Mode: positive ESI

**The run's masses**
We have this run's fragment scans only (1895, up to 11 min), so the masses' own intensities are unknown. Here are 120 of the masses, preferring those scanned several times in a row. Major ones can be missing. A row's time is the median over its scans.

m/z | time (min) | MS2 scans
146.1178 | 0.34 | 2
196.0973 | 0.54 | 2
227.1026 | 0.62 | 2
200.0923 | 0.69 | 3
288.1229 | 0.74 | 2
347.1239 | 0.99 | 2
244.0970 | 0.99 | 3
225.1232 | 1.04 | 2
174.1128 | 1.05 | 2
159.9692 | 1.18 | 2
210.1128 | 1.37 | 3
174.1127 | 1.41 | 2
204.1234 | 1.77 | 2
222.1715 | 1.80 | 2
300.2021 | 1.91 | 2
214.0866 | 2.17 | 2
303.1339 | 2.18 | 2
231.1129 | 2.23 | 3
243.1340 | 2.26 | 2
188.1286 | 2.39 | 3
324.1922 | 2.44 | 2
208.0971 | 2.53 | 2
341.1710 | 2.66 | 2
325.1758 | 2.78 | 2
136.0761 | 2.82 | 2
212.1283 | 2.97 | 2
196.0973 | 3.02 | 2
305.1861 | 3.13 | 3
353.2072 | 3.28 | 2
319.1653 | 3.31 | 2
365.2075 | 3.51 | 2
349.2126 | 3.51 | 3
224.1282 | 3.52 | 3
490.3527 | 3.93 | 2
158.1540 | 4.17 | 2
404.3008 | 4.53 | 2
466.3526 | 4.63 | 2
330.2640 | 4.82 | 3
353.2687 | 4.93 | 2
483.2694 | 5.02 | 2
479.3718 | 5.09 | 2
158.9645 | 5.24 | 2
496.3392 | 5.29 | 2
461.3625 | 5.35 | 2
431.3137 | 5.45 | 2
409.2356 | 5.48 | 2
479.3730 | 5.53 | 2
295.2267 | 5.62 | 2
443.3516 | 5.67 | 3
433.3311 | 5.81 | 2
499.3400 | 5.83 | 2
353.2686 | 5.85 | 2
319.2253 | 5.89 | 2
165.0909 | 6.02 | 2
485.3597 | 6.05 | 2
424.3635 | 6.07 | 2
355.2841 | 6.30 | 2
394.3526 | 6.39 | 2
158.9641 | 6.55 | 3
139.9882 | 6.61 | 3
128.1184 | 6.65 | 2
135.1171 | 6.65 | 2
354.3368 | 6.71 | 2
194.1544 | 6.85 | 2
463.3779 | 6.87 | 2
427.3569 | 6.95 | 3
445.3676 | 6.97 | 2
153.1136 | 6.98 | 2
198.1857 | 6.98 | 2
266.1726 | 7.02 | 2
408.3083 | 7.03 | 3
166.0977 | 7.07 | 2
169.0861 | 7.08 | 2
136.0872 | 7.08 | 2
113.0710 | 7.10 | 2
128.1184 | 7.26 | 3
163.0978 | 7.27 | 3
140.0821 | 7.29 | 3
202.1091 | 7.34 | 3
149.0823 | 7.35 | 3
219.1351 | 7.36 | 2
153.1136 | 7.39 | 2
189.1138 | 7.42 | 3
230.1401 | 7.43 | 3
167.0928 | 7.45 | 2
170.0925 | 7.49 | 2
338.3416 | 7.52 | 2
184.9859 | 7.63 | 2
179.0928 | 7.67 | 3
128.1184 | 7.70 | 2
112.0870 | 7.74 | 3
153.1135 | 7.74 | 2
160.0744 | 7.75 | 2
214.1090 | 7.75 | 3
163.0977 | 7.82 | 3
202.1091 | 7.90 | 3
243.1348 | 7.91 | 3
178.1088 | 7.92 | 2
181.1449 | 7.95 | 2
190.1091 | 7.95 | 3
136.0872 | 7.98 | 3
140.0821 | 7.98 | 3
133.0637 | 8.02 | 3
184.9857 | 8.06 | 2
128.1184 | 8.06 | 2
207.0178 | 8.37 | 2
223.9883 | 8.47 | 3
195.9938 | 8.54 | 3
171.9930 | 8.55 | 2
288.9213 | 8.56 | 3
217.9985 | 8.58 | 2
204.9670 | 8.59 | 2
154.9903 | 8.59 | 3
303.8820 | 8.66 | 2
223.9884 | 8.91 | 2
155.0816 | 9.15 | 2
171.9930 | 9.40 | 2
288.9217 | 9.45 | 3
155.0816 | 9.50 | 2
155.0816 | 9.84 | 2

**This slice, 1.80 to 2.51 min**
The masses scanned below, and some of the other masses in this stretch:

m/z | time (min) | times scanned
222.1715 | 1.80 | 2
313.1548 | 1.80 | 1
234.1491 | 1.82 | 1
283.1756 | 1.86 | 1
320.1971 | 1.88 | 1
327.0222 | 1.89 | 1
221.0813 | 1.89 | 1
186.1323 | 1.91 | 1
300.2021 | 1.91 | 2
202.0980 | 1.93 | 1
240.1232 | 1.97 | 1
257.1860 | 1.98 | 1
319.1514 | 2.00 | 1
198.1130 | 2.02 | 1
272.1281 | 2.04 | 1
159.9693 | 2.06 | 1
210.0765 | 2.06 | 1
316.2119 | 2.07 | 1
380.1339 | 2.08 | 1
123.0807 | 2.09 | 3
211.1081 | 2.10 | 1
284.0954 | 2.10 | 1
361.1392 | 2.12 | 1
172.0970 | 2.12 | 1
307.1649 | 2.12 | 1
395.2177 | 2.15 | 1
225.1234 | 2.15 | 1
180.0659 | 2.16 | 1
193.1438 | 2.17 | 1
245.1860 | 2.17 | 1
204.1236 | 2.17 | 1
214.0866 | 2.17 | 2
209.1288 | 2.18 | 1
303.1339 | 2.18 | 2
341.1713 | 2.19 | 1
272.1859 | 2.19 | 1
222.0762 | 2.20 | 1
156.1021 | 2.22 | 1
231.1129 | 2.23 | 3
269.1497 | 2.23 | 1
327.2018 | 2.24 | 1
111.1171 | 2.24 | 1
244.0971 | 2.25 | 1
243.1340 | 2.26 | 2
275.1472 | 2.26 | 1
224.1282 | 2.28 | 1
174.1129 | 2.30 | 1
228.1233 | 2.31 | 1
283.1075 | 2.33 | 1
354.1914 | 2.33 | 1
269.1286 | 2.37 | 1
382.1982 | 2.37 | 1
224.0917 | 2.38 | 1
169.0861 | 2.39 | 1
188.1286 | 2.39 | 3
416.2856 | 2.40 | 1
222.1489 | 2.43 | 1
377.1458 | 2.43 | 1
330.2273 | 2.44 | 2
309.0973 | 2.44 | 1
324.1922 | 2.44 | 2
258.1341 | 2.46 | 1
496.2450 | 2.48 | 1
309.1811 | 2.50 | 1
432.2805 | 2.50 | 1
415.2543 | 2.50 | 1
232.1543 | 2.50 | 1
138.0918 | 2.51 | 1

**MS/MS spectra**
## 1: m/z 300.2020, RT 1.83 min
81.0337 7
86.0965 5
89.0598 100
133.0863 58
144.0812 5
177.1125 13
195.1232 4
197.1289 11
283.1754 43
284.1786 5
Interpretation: Hexaethylene glycol, OCCOCCOCCOCCOCCOCCO; C12H26O7, [M+NH4]+. No standard was run. Confidence 0.92. Class: Organooxygen compounds.
Peak formulas, by exact mass:
  m/z 81.0337 C5H5O+
  m/z 89.0598 C4H9O2+
  m/z 133.0863 C6H13O3+
  m/z 195.1232 C8H19O5+
  m/z 283.1754 C12H27O7+ (loss of NH3)
Structure candidates for C12H26O7 [M+NH4]+, most likely first:
  Hexaethylene glycol, OCCOCCOCCOCCOCCOCCO (92%)
  not listed (8%)

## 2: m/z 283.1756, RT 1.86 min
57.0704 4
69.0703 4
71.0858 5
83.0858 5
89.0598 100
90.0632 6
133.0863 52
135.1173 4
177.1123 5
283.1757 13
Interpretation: Comes out with scan 1, and together they fit one molecule, C12H26O7, as [M+NH4]+ there and [M+H]+ here. Likely Hexaethylene glycol, OCCOCCOCCOCCOCCOCCO (C12H26O7, [M+H]+). Confidence 0.83. Class: Organooxygen compounds.
Peak formulas, by exact mass:
  m/z 57.0704 C4H9+
  m/z 69.0703 C5H9+
  m/z 71.0858 C5H11+
  m/z 83.0858 C6H11+
  m/z 89.0598 C4H9O2+
  m/z 133.0863 C6H13O3+
  m/z 135.1173 C10H15+
  m/z 177.1123 C8H17O4+
  m/z 283.1757 precursor
Structure candidates for C12H26O7 [M+H]+, most likely first:
  Hexaethylene glycol, OCCOCCOCCOCCOCCOCCO (83%)
  not listed (17%)

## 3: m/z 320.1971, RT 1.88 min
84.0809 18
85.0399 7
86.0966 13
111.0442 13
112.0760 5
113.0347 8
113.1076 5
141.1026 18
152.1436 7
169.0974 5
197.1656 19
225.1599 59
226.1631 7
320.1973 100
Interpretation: The ion is C17H26N3O3+. Confidence 0.95.
Peak formulas, by exact mass:
  m/z 84.0809 C5H10N+
  m/z 85.0399 C3H5N2O+
  m/z 86.0966 C5H12N+
  m/z 111.0442 C6H7O2+
  m/z 112.0760 C6H10NO+
  m/z 113.0347 C4H5N2O2+
  m/z 113.1076 C6H13N2+
  m/z 141.1026 C7H13N2O+
  m/z 152.1436 C10H18N+
  m/z 169.0974 C8H13N2O2+
  m/z 197.1656 C11H21N2O+
  m/z 225.1599 C12H21N2O2+ (loss of C5H5NO)
  m/z 320.1973 precursor

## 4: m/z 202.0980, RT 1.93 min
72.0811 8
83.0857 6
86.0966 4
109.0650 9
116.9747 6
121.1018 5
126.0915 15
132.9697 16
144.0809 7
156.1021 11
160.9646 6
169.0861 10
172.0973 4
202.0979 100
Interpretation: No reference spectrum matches. No formula scored well. Low-mass fragments fit 144.0809 C10H10N+, 126.0915 C7H12NO+, 121.1018 C9H13+, 109.0650 C7H9O+, 86.0966 C5H12N+, 83.0857 C6H11+, 72.0811 C4H10N+.

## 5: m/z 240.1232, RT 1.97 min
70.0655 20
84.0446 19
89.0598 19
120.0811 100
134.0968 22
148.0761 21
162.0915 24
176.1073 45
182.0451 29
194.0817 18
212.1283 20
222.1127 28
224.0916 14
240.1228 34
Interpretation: Ion C12H18NO4+, likely [M+H]+ of C12H17NO4; structure open. Confidence 0.94.
Peak formulas, by exact mass:
  m/z 70.0655 C4H8N+
  m/z 84.0446 C4H6NO+
  m/z 89.0598 C4H9O2+
  m/z 120.0811 C8H10N+
  m/z 134.0968 C9H12N+
  m/z 148.0761 C9H10NO+ (loss of C3H8O3)
  m/z 162.0915 C10H12NO+ (loss of C2H6O3)
  m/z 176.1073 C11H14NO+ (loss of CH2O2 + H2O)
  m/z 182.0451 C8H8NO4+ (loss of C4H10)
  m/z 194.0817 C10H12NO3+ (loss of C2H6O)
  m/z 212.1283 C11H18NO3+ (loss of CO)
  m/z 222.1127 C12H16NO3+ (loss of H2O)
  m/z 224.0916 C11H14NO4+ (loss of CH4)
  m/z 240.1228 precursor
Structure candidates for C12H17NO4 [M+H]+, most likely first:
  CC(NC(Cc1ccccc1)C(=O)O)C(O)O (5%)
  CC1C(=O)OC2CCCN3C(=O)CC(O)C3C21 (5%)
  1-(5-carboxypentyl)pyrraline, O=Cc1ccc(CO)n1CCCCCC(=O)O (4%)
  not listed (86%)

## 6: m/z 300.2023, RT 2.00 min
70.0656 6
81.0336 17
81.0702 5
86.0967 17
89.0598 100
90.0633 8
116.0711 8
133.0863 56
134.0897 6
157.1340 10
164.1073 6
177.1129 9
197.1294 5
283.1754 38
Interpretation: Hexaethylene glycol, OCCOCCOCCOCCOCCOCCO; C12H26O7, [M+NH4]+. No standard was run. Confidence 0.94. Class: Organooxygen compounds.
Peak formulas, by exact mass:
  m/z 81.0336 C5H5O+
  m/z 81.0702 C6H9+
  m/z 89.0598 C4H9O2+
  m/z 133.0863 C6H13O3+
  m/z 164.1073 C10H14NO+
  m/z 283.1754 C12H27O7+ (loss of NH3)
Structure candidates for C12H26O7 [M+NH4]+, most likely first:
  Hexaethylene glycol, OCCOCCOCCOCCOCCOCCO (94%)
  not listed (6%)

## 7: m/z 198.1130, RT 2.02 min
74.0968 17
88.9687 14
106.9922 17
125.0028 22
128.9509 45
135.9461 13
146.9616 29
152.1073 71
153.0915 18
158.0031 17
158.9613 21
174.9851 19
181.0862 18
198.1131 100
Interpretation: Tentative composition C10H16NO3+.

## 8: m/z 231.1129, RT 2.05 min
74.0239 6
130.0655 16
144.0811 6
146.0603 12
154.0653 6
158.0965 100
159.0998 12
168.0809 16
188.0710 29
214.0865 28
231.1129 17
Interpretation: Neutral formula C13H14N2O2 ([M+H]+); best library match Tetrahydroharman-3-carboxylic acid, SMILES c12c([nH]c3ccccc13)C(C)NC(C(=O)O)C2. (Harmala alkaloids).
Peak formulas, by exact mass:
  m/z 74.0239 C2H4NO2+
  m/z 130.0655 C9H8N+ indolylmethyl (quinolinium)
  m/z 144.0811 C10H10N+ (loss of C3H5NO2)
  m/z 146.0603 C9H8NO+ (loss of C4H7NO)
  m/z 154.0653 C11H8N+ (loss of C2H7NO2)
  m/z 158.0965 C11H12N+ (loss of C2H3NO2)
  m/z 168.0809 C12H10N+ (loss of CH5NO2)
  m/z 188.0710 C11H10NO2+ (loss of C2H5N)
  m/z 214.0865 C13H12NO2+ (loss of NH3)
  m/z 231.1129 precursor

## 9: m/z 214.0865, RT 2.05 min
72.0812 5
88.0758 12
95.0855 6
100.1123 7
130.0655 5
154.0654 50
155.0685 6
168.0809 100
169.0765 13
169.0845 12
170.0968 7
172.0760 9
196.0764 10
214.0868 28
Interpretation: Elutes with scan 8, and together they fit one molecule, C13H14N2O2, as [M+H]+ there and [M+H-NH3]+ here. The ion is then C13H12NO2+.
Peak formulas, by exact mass:
  m/z 130.0655 C9H8N+ (loss of C4H4O2)
  m/z 154.0654 C11H8N+ (loss of C2H4O2)
  m/z 168.0809 C12H10N+ (loss of CH2O2)
  m/z 170.0968 C12H12N+ (loss of CO2)
  m/z 172.0760 C11H10NO+ (loss of C2H2O)
  m/z 196.0764 C13H10NO+ (loss of H2O)
  m/z 214.0868 precursor

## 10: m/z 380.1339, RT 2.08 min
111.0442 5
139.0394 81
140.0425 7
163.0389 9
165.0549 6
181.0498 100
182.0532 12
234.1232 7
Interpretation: Ion C18H22NO8+, likely [M+NH4]+ of C18H18O8; structure open. Confidence 0.98.
Peak formulas, by exact mass:
  m/z 111.0442 C6H7O2+
  m/z 139.0394 C7H7O3+
  m/z 163.0389 C9H7O3+
  m/z 165.0549 C9H9O3+
  m/z 181.0498 C9H9O4+

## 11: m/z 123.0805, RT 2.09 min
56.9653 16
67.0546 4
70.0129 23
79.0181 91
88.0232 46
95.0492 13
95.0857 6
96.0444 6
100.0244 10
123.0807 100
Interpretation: Ion C8H11O+, likely [M+H]+ of C8H10O; structure open. Confidence 0.97.
Peak formulas, by exact mass:
  m/z 67.0546 C5H7+ (loss of C3H4O)
  m/z 79.0181 C5H3O+ (loss of C3H8)
  m/z 95.0492 C6H7O+ (loss of C2H4)
  m/z 95.0857 C7H11+ (loss of CO)
  m/z 123.0807 precursor

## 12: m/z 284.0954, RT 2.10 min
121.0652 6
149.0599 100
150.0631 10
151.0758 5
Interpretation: Tentative composition C13H18NO4S+. Confidence 0.82.
Peak formulas, by exact mass:
  m/z 121.0652 C8H9O+
  m/z 149.0599 C9H9O2+
  m/z 151.0758 C9H11O2+

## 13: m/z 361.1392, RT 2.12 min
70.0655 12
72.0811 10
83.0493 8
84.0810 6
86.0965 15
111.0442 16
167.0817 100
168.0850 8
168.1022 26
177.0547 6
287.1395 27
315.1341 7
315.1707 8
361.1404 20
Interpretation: Ion C18H21N2O6+, likely [M+H]+ of C18H20N2O6; structure open. Confidence 0.80.
Peak formulas, by exact mass:
  m/z 70.0655 C4H8N+
  m/z 72.0811 C4H10N+
  m/z 83.0493 C5H7O+
  m/z 84.0810 C5H10N+
  m/z 86.0965 C5H12N+
  m/z 111.0442 C6H7O2+
  m/z 167.0817 C8H11N2O2+
  m/z 168.1022 C9H14NO2+
  m/z 177.0547 C10H9O3+
  m/z 287.1395 C16H19N2O3+ (loss of C2H2O3)
  m/z 315.1341 C17H19N2O4+ (loss of CH2O2)
  m/z 361.1404 precursor

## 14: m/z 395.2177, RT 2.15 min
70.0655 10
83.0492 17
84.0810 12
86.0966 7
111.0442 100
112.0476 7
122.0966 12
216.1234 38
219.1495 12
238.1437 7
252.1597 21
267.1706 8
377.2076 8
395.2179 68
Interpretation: Ion C20H31N2O6+, likely [M+H]+ of C20H30N2O6; structure open. Confidence 0.92.
Peak formulas, by exact mass:
  m/z 70.0655 C4H8N+
  m/z 83.0492 C5H7O+
  m/z 84.0810 C5H10N+
  m/z 86.0966 C5H12N+
  m/z 111.0442 C6H7O2+
  m/z 122.0966 C8H12N+
  m/z 216.1234 C10H18NO4+
  m/z 219.1495 C13H19N2O+
  m/z 238.1437 C13H20NO3+
  m/z 252.1597 C14H22NO3+
  m/z 267.1706 C14H23N2O3+
  m/z 377.2076 C20H29N2O5+ (loss of H2O)
  m/z 395.2179 precursor

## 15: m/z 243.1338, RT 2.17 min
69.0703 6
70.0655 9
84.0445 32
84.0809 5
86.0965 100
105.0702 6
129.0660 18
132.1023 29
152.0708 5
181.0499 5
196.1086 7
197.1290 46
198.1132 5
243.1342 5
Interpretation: Level 3: related to the [M+H]+ ion of Pyroglutamylvaline, CC(C)C(NC(=O)C1CCC(=O)N1)C(=O)O, with +CH2 (+14.0157 Da). So [M+H]+ of C11H18N2O4. The link is tentative.
Peak formulas, by exact mass:
  m/z 69.0703 C5H9+
  m/z 70.0655 C4H8N+
  m/z 84.0445 C4H6NO+
  m/z 84.0809 C5H10N+
  m/z 86.0965 C5H12N+
  m/z 129.0660 C5H9N2O2+
  m/z 132.1023 C6H14NO2+
  m/z 197.1290 C10H17N2O2+ (loss of CH2O2)
  m/z 243.1342 precursor

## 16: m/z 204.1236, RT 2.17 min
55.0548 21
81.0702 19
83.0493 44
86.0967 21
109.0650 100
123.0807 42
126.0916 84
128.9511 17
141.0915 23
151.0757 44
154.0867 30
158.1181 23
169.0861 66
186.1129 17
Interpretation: The ion is C9H18NO4+. Confidence 0.93.
Peak formulas, by exact mass:
  m/z 55.0548 C4H7+
  m/z 81.0702 C6H9+
  m/z 83.0493 C5H7O+
  m/z 86.0967 C5H12N+
  m/z 109.0650 C7H9O+
  m/z 123.0807 C8H11O+
  m/z 126.0916 C7H12NO+ (loss of C2H6O3)
  m/z 141.0915 C8H13O2+ (loss of CH5NO2)
  m/z 151.0757 C9H11O2+ (loss of 2 H2O + NH3)
  m/z 154.0867 C8H12NO2+
  m/z 158.1181 C8H16NO2+ (loss of CH2O2)
  m/z 169.0861 C9H13O3+ (loss of H2O + NH3)
  m/z 186.1129 C9H16NO3+ (loss of H2O)

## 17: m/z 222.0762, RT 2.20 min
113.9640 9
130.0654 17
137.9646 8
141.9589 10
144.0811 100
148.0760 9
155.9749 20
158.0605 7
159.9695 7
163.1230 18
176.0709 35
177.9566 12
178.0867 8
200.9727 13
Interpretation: Ion C11H12NO4+, likely [M+H]+ of C11H11NO4; structure open. Confidence 0.90.
Peak formulas, by exact mass:
  m/z 130.0654 C9H8N+ (loss of C2H4O4)
  m/z 144.0811 C10H10N+ (loss of CH2O4)
  m/z 148.0760 C9H10NO+ (loss of C2H2O3)
  m/z 158.0605 C10H8NO+ (loss of CH2O2 + H2O)
  m/z 176.0709 C10H10NO2+ (loss of CH2O2)
  m/z 178.0867 C10H12NO2+ (loss of CO2)

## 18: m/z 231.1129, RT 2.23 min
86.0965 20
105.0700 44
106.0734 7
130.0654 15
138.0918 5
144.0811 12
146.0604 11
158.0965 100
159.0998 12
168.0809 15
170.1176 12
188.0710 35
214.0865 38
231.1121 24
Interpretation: C13H14N2O2, [M+H]+: Tetrahydroharman-3-carboxylic acid or an isomer (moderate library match). CC1NC(C(=O)O)Cc2c1[nH]c1ccccc21.
Peak formulas, by exact mass:
  m/z 130.0654 C9H8N+
  m/z 144.0811 C10H10N+ (loss of C3H5NO2)
  m/z 146.0604 C9H8NO+ (loss of C4H7NO)
  m/z 158.0965 C11H12N+ (loss of C2H3NO2)
  m/z 168.0809 C12H10N+ (loss of CH5NO2)
  m/z 188.0710 C11H10NO2+ (loss of C2H5N)
  m/z 214.0865 C13H12NO2+ (loss of NH3)
  m/z 231.1121 precursor

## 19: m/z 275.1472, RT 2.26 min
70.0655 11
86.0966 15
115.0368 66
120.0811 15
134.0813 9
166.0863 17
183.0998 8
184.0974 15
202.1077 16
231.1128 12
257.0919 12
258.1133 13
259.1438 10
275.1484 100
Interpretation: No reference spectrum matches. No formula scored well. Low-mass fragments fit 120.0811 C8H10N+, 86.0966 C5H12N+, 70.0655 C4H8N+.

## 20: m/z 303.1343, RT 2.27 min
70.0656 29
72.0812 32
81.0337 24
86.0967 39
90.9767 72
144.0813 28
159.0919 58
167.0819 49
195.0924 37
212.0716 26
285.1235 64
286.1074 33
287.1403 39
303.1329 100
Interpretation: Tentative composition C16H19N2O4+. Confidence 0.58.
Peak formulas, by exact mass:
  m/z 70.0656 C4H8N+
  m/z 72.0812 C4H10N+
  m/z 81.0337 C5H5O+
  m/z 86.0967 C5H12N+
  m/z 144.0813 C10H10N+
  m/z 159.0919 C10H11N2+
  m/z 167.0819 C8H11N2O2+
  m/z 195.0924 C13H11N2+
  m/z 212.0716 C13H10NO2+ (loss of C3H9NO2)
  m/z 285.1235 C16H17N2O3+ (loss of H2O)
  m/z 286.1074 C16H16NO4+ (loss of NH3)
  m/z 303.1329 precursor

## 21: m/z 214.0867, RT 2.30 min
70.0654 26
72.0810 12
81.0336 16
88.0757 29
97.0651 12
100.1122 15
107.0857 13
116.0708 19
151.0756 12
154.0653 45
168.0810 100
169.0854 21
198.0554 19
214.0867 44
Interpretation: This mass peaks at the same time as that of scan 8, and together they fit one molecule, C13H14N2O2, as [M+H]+ there and [M+H-NH3]+ here. The ion is then C13H12NO2+.

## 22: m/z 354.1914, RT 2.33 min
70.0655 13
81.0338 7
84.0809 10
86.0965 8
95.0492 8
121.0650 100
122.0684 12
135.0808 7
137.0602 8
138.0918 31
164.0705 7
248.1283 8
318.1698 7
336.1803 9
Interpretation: Ion C18H28NO6+, likely [M+H]+ of C18H27NO6; structure open. Confidence 0.92. Class: Phenols.
Peak formulas, by exact mass:
  m/z 70.0655 C4H8N+
  m/z 81.0338 C5H5O+
  m/z 84.0809 C5H10N+
  m/z 86.0965 C5H12N+
  m/z 95.0492 C6H7O+
  m/z 121.0650 C8H9O+
  m/z 135.0808 C9H11O+
  m/z 137.0602 C8H9O2+
  m/z 138.0918 C8H12NO+
  m/z 164.0705 C9H10NO2+
  m/z 248.1283 C14H18NO3+
  m/z 318.1698 C18H24NO4+ (loss of 2 H2O)
  m/z 336.1803 C18H26NO5+ (loss of H2O)

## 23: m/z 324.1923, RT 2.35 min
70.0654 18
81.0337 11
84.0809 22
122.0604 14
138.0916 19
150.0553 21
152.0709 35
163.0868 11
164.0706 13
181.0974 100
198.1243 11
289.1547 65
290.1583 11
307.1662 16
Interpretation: The ion is C16H26N3O4+. Confidence 1.00.
Peak formulas, by exact mass:
  m/z 70.0654 C4H8N+
  m/z 81.0337 C5H5O+
  m/z 84.0809 C5H10N+
  m/z 122.0604 C7H8NO+
  m/z 138.0916 C8H12NO+
  m/z 150.0553 C8H8NO2+
  m/z 152.0709 C8H10NO2+
  m/z 163.0868 C9H11N2O+
  m/z 164.0706 C9H10NO2+
  m/z 181.0974 C9H13N2O2+
  m/z 198.1243 C9H16N3O2+
  m/z 289.1547 C16H21N2O3+ (loss of H2O + NH3)
  m/z 307.1662 C16H23N2O4+ (loss of NH3)

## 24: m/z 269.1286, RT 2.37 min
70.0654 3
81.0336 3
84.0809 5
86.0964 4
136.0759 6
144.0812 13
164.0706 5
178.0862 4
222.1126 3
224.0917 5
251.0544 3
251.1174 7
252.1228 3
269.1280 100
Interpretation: Ion C16H17N2O2+, likely [M+H]+ of C16H16N2O2; structure open. Confidence 0.81.
Peak formulas, by exact mass:
  m/z 70.0654 C4H8N+
  m/z 81.0336 C5H5O+
  m/z 84.0809 C5H10N+
  m/z 136.0759 C8H10NO+
  m/z 144.0812 C10H10N+
  m/z 164.0706 C9H10NO2+
  m/z 178.0862 C10H12NO2+ (loss of C6H5N)
  m/z 251.1174 C16H15N2O+ (loss of H2O)
  m/z 269.1280 precursor

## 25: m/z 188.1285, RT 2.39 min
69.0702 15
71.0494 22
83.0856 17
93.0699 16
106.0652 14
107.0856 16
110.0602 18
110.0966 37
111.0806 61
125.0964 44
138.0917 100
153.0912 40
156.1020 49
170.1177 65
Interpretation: The ion is C9H18NO3+. Confidence 0.96.
Peak formulas, by exact mass:
  m/z 69.0702 C5H9+
  m/z 71.0494 C4H7O+
  m/z 83.0856 C6H11+
  m/z 93.0699 C7H9+
  m/z 106.0652 C7H8N+
  m/z 107.0856 C8H11+
  m/z 110.0602 C6H8NO+
  m/z 110.0966 C7H12N+ (loss of C2H6O3)
  m/z 111.0806 C7H11O+ (loss of C2H7NO2)
  m/z 125.0964 C8H13O+ (loss of CH5NO2)
  m/z 138.0917 C8H12NO+
  m/z 153.0912 C9H13O2+ (loss of H2O + NH3)
  m/z 156.1020 C8H14NO2+ (loss of CH4O)
  m/z 170.1177 C9H16NO2+ (loss of H2O)

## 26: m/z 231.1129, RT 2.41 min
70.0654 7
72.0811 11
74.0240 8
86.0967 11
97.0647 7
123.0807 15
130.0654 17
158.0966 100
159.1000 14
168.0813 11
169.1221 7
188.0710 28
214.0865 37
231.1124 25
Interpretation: Formula C13H14N2O2, ion [M+H]+. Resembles Tetrahydroharman-3-carboxylic acid (O=C(O)C1Cc2c([nH]c3ccccc23)C(C)N1) but not peak for peak; possibly an isomer. (Alkaloids and derivatives / Harmala alkaloids).
Peak formulas, by exact mass:
  m/z 74.0240 C2H4NO2+
  m/z 130.0654 C9H8N+
  m/z 158.0966 C11H12N+ (loss of C2H3NO2)
  m/z 168.0813 C12H10N+ (loss of CH5NO2)
  m/z 188.0710 C11H10NO2+ (loss of C2H5N)
  m/z 214.0865 C13H12NO2+ (loss of NH3)
  m/z 231.1124 precursor

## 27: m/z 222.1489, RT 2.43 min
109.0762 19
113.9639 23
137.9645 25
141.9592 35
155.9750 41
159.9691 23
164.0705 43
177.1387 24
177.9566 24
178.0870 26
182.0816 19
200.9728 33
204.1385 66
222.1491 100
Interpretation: The ion is C13H20NO2+. Some main peaks are unassigned, so the spectrum may be mixed.

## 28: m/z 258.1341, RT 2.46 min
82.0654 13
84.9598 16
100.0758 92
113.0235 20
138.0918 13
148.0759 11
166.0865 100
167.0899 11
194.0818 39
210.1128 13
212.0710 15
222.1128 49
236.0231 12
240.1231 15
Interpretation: Ion C12H20NO5+, likely [M+H]+ of C12H19NO5; structure open. Confidence 0.71.
Peak formulas, by exact mass:
  m/z 82.0654 C5H8N+
  m/z 100.0758 C5H10NO+
  m/z 113.0235 C5H5O3+
  m/z 138.0918 C8H12NO+
  m/z 148.0759 C9H10NO+
  m/z 166.0865 C9H12NO2+ (loss of C3H8O3)
  m/z 194.0818 C10H12NO3+
  m/z 210.1128 C11H16NO3+ (loss of CH4O2)
  m/z 222.1128 C12H16NO3+ (loss of 2 H2O)
  m/z 240.1231 C12H18NO4+ (loss of H2O)

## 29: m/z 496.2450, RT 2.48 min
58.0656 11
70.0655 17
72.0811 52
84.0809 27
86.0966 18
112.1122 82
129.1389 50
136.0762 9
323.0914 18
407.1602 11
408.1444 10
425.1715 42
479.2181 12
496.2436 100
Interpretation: Ion C27H34N3O6+, likely [M+H]+ of C27H33N3O6; structure open. Confidence 0.92.
Peak formulas, by exact mass:
  m/z 58.0656 C3H8N+
  m/z 70.0655 C4H8N+
  m/z 72.0811 C4H10N+
  m/z 84.0809 C5H10N+
  m/z 86.0966 C5H12N+
  m/z 112.1122 C7H14N+
  m/z 129.1389 C7H17N2+
  m/z 136.0762 C8H10NO+
  m/z 323.0914 C19H15O5+
  m/z 407.1602 C23H23N2O5+ (loss of C4H11NO)
  m/z 408.1444 C23H22NO6+ (loss of C4H12N2)
  m/z 425.1715 C23H25N2O6+ (loss of C4H9N)
  m/z 479.2181 C27H31N2O6+ (loss of NH3)
  m/z 496.2436 precursor

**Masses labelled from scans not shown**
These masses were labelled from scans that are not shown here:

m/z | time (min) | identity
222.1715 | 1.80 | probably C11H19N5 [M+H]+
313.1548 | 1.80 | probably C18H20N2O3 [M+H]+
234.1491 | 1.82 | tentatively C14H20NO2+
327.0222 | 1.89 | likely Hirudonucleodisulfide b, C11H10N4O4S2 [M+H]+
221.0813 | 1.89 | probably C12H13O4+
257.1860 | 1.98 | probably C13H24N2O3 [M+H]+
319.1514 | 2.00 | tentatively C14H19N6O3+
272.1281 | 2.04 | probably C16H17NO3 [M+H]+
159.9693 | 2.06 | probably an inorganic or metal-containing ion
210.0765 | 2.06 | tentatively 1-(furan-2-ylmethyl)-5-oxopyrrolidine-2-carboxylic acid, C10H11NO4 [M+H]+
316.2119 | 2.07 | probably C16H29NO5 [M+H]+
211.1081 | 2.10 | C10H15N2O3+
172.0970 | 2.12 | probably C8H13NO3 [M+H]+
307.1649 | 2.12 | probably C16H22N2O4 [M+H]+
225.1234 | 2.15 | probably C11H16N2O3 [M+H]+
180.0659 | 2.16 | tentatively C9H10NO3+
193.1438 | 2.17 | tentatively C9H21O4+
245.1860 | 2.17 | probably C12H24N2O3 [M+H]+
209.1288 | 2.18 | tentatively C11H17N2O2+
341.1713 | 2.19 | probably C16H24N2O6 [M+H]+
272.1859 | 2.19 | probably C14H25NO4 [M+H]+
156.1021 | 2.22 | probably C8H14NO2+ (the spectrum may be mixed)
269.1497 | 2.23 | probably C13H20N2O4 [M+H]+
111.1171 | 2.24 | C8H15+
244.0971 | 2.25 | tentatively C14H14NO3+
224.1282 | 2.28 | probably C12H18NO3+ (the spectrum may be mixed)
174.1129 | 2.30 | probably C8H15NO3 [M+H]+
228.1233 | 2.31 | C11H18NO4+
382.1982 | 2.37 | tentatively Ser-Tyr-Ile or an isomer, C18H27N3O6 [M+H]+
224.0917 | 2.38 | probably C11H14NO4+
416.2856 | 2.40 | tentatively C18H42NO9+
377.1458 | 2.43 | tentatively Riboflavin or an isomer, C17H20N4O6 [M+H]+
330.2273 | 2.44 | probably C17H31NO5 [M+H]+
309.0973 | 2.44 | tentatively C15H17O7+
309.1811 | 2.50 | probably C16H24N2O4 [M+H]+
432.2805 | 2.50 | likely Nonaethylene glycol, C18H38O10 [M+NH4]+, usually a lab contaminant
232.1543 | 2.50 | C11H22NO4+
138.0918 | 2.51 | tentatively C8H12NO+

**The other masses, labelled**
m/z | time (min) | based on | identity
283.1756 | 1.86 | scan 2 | likely Hexaethylene glycol, C12H26O7 [M+H]+, usually a lab contaminant
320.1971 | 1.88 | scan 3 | C17H26N3O3+
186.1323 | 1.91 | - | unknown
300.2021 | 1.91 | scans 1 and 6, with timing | probably [M+NH4]+ of the molecule that gives 283.1756 (likely Hexaethylene glycol), usually a lab contaminant
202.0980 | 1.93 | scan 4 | unknown
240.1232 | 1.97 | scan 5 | probably C12H17NO4 [M+H]+
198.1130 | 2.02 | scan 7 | tentatively C10H16NO3+
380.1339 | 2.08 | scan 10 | probably C18H18O8 [M+NH4]+
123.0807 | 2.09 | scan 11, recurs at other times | probably C8H10O [M+H]+ (perhaps background, or a peak's tail)
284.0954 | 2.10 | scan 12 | tentatively C13H18NO4S+
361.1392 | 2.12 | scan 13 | probably C18H20N2O6 [M+H]+
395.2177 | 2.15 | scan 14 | probably C20H30N2O6 [M+H]+
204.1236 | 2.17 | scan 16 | C9H18NO4+
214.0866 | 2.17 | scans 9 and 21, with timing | probably [M+H-NH3]+ of the molecule that gives 231.1129 (putatively Tetrahydroharman-3-carboxylic acid)
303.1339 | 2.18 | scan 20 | tentatively C16H19N2O4+
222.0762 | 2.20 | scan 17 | probably C11H11NO4 [M+H]+
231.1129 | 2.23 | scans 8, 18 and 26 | putatively Tetrahydroharman-3-carboxylic acid, C13H14N2O2 [M+H]+
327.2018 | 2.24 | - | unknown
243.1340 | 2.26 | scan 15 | probably C11H18N2O4 [M+H]+
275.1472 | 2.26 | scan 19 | unknown
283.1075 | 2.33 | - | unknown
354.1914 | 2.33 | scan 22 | probably C18H27NO6 [M+H]+
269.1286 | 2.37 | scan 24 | probably C16H16N2O2 [M+H]+
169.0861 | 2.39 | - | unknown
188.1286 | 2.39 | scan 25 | C9H18NO3+
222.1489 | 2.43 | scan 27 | probably C13H20NO2+ (the spectrum may be mixed)
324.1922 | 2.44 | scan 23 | C16H26N3O4+
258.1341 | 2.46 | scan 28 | probably C12H19NO5 [M+H]+
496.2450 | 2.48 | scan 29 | probably C27H33N3O6 [M+H]+
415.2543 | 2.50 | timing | probably [M+H]+ of the molecule that gives 432.2805 (likely Nonaethylene glycol), usually a lab contaminant

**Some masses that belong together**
- At 1.86 min, 2 masses probably come from one molecule, likely Hexaethylene glycol (C12H26O7), usually a lab contaminant: 283.1756 [M+H]+ and 300.2021 [M+NH4]+.
- At 2.23 min, 2 masses probably come from one molecule, putatively Tetrahydroharman-3-carboxylic acid (C13H14N2O2): 231.1129 [M+H]+ and 214.0866 [M+H-NH3]+.
- At 2.50 min, 2 masses probably come from one molecule, likely Nonaethylene glycol (C18H38O10), usually a lab contaminant: 432.2805 [M+NH4]+ and 415.2543 [M+H]+.